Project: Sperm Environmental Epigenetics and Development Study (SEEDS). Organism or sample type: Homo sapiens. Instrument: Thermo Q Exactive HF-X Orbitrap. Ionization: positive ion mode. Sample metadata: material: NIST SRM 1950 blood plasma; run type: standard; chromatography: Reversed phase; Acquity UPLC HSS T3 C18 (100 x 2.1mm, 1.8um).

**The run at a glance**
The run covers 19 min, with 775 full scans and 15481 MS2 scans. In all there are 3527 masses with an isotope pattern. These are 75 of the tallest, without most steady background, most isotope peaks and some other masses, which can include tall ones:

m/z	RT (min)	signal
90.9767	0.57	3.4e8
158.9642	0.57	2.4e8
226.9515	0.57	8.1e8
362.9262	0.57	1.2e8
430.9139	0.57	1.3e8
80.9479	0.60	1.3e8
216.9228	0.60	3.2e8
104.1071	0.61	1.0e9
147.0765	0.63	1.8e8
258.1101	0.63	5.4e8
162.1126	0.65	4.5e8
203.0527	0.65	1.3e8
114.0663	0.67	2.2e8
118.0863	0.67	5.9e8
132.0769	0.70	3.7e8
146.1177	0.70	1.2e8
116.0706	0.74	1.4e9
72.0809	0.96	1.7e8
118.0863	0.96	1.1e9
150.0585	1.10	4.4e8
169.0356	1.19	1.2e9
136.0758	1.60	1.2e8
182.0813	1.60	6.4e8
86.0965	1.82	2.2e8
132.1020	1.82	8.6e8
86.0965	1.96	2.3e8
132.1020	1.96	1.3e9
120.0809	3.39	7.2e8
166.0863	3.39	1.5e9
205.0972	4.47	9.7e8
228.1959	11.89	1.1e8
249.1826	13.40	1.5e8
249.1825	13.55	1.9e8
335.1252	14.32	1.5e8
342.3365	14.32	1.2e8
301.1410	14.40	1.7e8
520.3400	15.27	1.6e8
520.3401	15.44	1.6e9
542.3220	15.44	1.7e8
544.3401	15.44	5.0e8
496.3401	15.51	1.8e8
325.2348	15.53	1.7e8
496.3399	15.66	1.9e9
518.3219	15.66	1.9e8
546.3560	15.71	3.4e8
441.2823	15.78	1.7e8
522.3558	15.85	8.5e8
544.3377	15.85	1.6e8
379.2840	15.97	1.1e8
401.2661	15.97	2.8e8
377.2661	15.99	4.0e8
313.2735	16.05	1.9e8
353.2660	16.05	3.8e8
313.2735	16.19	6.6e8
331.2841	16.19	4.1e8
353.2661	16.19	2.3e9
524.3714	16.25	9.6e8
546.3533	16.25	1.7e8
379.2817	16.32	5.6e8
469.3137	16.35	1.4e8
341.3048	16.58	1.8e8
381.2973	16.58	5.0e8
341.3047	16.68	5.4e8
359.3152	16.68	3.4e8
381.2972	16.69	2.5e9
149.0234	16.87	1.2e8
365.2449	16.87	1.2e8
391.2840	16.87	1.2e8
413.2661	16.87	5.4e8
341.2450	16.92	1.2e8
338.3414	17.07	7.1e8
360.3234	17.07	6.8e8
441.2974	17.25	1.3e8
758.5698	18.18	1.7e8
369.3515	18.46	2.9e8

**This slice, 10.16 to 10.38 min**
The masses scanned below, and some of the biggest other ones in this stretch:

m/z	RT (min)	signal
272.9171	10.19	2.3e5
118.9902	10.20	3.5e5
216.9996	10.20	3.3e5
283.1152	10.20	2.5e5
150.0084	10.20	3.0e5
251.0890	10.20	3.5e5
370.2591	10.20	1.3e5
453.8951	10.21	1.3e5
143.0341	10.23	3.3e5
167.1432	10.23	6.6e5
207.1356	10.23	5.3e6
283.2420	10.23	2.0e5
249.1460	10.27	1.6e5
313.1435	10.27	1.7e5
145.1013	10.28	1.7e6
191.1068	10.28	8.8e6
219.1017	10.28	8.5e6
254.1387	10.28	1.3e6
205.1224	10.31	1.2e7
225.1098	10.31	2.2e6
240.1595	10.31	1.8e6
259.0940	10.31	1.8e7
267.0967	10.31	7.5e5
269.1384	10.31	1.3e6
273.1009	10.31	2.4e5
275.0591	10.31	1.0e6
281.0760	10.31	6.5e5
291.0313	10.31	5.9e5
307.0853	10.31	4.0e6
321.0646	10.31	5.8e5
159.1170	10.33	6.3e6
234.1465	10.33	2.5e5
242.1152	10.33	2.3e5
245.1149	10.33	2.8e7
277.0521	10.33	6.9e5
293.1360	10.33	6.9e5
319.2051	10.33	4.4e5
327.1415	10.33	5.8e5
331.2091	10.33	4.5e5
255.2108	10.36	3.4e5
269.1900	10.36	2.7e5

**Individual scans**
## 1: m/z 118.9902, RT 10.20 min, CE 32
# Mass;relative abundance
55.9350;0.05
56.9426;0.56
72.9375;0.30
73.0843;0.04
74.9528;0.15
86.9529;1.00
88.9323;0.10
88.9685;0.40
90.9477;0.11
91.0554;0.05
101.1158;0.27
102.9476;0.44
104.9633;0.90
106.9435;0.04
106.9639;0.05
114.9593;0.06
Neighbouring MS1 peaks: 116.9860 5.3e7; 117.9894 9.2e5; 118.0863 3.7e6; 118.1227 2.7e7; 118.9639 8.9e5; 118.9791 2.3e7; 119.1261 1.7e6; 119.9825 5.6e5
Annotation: Likely inorganic or metal-containing ion. (p = 0.80) The spectrum may be mixed.

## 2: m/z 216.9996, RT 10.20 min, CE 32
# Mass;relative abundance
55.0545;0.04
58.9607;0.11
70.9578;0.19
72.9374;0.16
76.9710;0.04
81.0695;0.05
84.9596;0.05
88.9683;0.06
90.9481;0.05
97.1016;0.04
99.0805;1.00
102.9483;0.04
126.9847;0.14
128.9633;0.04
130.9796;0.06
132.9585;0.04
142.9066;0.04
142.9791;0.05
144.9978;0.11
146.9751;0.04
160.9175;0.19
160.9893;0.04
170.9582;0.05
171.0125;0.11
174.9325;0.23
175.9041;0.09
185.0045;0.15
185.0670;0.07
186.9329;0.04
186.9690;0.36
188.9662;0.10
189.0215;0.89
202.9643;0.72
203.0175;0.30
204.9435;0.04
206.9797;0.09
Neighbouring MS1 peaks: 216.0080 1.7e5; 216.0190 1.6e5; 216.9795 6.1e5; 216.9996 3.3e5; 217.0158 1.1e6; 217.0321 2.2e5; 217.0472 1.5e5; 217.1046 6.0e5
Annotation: Likely inorganic or metal-containing ion. (p = 0.80) The spectrum may be mixed.

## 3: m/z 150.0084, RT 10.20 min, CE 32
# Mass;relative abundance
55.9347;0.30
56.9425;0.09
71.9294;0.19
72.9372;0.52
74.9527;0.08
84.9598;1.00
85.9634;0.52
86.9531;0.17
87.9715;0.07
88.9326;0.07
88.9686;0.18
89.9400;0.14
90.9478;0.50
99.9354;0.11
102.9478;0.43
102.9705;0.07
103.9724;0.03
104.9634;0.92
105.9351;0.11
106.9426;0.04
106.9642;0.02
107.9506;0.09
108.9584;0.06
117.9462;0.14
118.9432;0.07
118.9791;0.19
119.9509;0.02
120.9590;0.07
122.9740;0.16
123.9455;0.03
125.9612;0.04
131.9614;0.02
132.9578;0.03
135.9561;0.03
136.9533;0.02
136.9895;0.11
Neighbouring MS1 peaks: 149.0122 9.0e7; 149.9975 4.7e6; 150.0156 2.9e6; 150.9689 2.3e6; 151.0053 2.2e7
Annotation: Likely inorganic or metal-containing ion. (p = 0.80) The spectrum may be mixed.

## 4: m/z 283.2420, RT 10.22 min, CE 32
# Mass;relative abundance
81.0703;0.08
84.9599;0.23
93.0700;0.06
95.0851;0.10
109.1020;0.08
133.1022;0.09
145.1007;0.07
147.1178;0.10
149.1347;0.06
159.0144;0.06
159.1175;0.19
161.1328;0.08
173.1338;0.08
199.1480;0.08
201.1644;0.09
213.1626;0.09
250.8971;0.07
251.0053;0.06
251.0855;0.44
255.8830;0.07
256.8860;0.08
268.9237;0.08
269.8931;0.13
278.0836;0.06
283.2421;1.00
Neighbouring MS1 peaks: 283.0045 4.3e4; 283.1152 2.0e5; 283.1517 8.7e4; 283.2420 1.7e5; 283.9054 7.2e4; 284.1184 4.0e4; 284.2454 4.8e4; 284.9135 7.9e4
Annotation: Ion formula probably C21H31+. This spectrum alone may not be enough to confirm it. The spectrum may be mixed.

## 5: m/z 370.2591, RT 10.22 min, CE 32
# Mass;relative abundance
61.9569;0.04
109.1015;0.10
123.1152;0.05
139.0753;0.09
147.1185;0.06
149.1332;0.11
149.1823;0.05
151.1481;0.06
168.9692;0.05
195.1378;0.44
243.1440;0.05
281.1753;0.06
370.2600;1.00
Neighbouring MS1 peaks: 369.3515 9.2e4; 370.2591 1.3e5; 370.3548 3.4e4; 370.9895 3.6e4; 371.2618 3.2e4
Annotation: C20H36NO5+; most likely C20H32O5 as [M+NH4]+. No structure assigned. (p = 0.87).
Peaks:
109.1015 C8H13+
139.0753 C8H11O2+
149.1332 C11H17+
151.1481 C11H19+
195.1378 C12H19O2+
281.1753 C16H25O4+
370.2600 precursor

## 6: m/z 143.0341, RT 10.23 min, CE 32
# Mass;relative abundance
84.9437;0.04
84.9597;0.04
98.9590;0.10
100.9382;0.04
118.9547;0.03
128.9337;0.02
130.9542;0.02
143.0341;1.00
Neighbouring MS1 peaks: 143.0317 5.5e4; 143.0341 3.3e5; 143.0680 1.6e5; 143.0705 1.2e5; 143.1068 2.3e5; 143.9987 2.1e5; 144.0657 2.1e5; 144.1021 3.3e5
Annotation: Likely inorganic or metal-containing ion. (p = 0.80) The spectrum may be mixed.

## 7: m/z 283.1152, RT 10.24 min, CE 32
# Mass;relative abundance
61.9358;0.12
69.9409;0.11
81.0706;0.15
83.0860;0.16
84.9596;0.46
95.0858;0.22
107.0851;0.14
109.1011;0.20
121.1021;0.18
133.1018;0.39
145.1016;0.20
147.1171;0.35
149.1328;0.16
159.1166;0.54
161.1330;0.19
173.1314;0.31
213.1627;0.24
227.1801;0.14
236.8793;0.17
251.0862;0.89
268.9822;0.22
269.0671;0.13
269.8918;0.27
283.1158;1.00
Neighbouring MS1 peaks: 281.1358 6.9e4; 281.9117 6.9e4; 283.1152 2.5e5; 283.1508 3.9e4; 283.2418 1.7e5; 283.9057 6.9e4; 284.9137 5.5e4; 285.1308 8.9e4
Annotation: Low-mass fragments fit 159.1166 C12H15+, 145.1016 C11H13+, 133.1018 C10H13+, 109.1011 C8H13+, 107.0851 C8H11+, 95.0858 C7H11+, 83.0860 C6H11+.

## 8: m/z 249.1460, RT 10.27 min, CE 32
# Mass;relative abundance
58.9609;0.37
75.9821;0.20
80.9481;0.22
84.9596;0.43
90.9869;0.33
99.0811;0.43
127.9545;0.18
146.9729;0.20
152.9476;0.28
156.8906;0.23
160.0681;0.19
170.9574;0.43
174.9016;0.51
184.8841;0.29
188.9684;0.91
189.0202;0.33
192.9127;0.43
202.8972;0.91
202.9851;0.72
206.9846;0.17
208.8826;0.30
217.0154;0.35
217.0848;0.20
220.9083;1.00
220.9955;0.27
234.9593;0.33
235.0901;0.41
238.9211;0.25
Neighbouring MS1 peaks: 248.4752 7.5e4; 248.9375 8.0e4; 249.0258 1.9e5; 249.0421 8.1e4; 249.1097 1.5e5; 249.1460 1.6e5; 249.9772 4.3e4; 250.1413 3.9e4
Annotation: Likely inorganic or metal-containing ion. (p = 0.80) The spectrum may be mixed.

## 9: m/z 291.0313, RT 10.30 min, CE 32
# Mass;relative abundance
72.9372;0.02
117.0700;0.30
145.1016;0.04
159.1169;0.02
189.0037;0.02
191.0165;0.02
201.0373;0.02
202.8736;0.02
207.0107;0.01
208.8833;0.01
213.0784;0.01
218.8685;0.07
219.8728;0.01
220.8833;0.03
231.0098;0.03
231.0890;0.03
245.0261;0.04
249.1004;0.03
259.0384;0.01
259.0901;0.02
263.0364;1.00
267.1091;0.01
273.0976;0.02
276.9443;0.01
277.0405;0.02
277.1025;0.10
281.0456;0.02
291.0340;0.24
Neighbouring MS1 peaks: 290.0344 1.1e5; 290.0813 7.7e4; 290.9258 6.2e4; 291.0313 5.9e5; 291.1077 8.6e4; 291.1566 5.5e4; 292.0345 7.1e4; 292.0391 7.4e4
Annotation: Mass differences fit CO to 263.0364. Low-mass fragments fit 117.0700 C9H9+. Tentative formulas, best first: C9H12ClN4O3S+, score 0.13.

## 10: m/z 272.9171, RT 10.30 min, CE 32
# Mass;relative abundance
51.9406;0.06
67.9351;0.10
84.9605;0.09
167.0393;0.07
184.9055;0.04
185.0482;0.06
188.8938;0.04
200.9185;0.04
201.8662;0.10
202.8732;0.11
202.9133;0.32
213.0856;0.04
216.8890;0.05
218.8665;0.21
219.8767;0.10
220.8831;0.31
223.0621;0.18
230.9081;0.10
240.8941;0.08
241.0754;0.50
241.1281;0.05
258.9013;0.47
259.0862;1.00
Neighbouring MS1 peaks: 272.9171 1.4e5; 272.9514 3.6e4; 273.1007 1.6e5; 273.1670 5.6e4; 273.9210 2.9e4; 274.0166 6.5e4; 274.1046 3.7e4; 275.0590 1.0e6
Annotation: Likely inorganic or metal-containing ion. (p = 0.80) The spectrum may be mixed.

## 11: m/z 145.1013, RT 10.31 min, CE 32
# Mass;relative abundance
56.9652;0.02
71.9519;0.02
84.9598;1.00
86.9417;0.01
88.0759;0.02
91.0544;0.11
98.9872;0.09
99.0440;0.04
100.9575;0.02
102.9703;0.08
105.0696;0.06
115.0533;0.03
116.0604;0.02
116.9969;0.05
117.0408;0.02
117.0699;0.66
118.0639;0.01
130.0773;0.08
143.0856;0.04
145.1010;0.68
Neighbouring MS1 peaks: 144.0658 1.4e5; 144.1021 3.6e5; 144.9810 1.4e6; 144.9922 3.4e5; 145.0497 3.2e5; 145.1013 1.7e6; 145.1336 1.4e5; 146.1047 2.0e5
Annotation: Composition C11H13+; not identified further. May be an in-source fragment. The spectrum may be mixed.

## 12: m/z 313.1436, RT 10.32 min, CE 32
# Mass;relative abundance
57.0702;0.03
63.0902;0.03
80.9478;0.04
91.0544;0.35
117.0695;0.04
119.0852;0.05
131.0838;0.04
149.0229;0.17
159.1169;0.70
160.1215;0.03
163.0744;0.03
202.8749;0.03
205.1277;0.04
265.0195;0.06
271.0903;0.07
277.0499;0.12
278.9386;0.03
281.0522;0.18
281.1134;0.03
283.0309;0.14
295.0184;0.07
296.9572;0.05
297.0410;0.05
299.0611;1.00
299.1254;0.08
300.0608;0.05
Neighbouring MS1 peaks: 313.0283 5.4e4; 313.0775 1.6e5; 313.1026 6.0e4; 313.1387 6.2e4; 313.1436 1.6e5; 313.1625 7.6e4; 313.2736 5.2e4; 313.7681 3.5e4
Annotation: Low-mass fragments fit 159.1169 C12H15+, 119.0852 C9H11+, 91.0544 C7H7+. Possible markers: 91.0544 (benzyl or tropylium). The spectrum may be mixed.

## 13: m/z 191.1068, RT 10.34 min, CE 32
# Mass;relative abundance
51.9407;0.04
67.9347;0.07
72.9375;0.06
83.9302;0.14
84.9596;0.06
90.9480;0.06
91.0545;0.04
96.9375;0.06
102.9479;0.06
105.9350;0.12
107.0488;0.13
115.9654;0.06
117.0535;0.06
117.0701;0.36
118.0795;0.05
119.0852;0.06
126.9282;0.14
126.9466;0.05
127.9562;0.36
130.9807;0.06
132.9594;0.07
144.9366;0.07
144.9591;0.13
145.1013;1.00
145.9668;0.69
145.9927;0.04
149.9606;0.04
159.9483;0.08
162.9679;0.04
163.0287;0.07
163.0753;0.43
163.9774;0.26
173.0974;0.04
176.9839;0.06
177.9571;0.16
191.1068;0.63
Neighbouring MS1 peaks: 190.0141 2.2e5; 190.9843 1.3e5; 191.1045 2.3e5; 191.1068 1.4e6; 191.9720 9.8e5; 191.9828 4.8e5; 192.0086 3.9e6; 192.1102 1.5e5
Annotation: Ion formula probably C12H15O2+. May be an in-source fragment.

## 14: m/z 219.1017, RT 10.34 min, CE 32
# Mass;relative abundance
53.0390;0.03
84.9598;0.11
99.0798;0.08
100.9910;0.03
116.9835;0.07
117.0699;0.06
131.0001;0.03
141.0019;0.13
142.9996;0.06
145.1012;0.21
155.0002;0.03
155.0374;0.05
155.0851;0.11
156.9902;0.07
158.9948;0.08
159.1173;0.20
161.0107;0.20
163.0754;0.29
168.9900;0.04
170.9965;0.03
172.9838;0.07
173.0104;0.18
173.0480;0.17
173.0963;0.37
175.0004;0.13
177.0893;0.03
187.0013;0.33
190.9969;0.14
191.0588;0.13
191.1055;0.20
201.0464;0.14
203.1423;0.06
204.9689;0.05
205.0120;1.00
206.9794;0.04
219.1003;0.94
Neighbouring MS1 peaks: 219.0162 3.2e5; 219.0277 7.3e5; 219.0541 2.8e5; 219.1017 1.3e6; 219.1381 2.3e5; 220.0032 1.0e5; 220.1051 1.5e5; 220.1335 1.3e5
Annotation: Ion formula probably C13H15O3+. The spectrum may be mixed.

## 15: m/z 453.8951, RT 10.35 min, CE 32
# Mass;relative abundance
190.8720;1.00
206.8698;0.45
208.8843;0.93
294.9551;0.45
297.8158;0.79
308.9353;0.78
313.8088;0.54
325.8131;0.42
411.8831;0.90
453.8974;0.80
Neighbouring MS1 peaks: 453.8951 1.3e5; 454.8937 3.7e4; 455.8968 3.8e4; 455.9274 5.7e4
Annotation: Likely inorganic or metal-containing ion. (p = 0.80)

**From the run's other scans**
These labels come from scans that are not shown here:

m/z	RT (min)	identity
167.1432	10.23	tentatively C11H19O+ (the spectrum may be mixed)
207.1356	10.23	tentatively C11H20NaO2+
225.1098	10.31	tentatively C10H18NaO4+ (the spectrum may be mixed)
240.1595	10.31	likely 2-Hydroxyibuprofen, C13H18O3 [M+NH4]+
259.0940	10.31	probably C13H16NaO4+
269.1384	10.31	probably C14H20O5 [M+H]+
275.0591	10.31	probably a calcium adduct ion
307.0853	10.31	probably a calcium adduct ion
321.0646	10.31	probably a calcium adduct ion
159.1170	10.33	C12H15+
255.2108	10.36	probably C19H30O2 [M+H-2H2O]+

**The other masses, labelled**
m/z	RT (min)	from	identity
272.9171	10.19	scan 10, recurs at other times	probably an inorganic or metal-containing ion (perhaps background, or a peak's tail)
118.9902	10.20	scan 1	probably an inorganic or metal-containing ion
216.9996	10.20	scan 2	probably an inorganic or metal-containing ion
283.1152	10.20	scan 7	unknown
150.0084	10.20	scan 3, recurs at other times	probably an inorganic or metal-containing ion (perhaps background, or a peak's tail)
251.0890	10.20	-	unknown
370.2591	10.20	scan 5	probably C20H32O5 [M+NH4]+
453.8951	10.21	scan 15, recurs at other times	probably an inorganic or metal-containing ion (perhaps background, or a peak's tail)
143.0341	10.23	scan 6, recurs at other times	probably an inorganic or metal-containing ion (perhaps background, or a peak's tail)
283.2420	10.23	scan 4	tentatively C21H31+ (the spectrum may be mixed)
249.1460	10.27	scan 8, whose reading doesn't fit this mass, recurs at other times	unknown (perhaps background, or a peak's tail)
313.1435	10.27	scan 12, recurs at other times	unknown (perhaps background, or a peak's tail)
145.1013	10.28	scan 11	probably C11H13+ (the spectrum may be mixed)
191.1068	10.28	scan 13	tentatively C12H15O2+
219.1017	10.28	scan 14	tentatively C13H15O3+ (the spectrum may be mixed)
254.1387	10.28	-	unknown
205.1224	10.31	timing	probably [M+H-H2O]+ of the molecule that gives 240.1595 (likely 2-Hydroxyibuprofen)
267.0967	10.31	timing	probably [M+2Na-H]+ of the molecule that gives 240.1595 (likely 2-Hydroxyibuprofen)
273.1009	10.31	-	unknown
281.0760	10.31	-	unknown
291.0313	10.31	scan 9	unknown
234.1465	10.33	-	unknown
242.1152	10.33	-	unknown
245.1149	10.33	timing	probably [M+Na]+ of the molecule that gives 240.1595 (likely 2-Hydroxyibuprofen)
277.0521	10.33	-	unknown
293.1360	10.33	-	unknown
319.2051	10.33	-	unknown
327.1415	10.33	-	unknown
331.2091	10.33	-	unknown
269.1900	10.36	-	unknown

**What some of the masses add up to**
- At 10.31 min, 4 masses probably come from one molecule, likely 2-Hydroxyibuprofen (C13H18O3): 240.1595 [M+NH4]+, 245.1149 [M+Na]+, 205.1224 [M+H-H2O]+ and 267.0967 [M+2Na-H]+.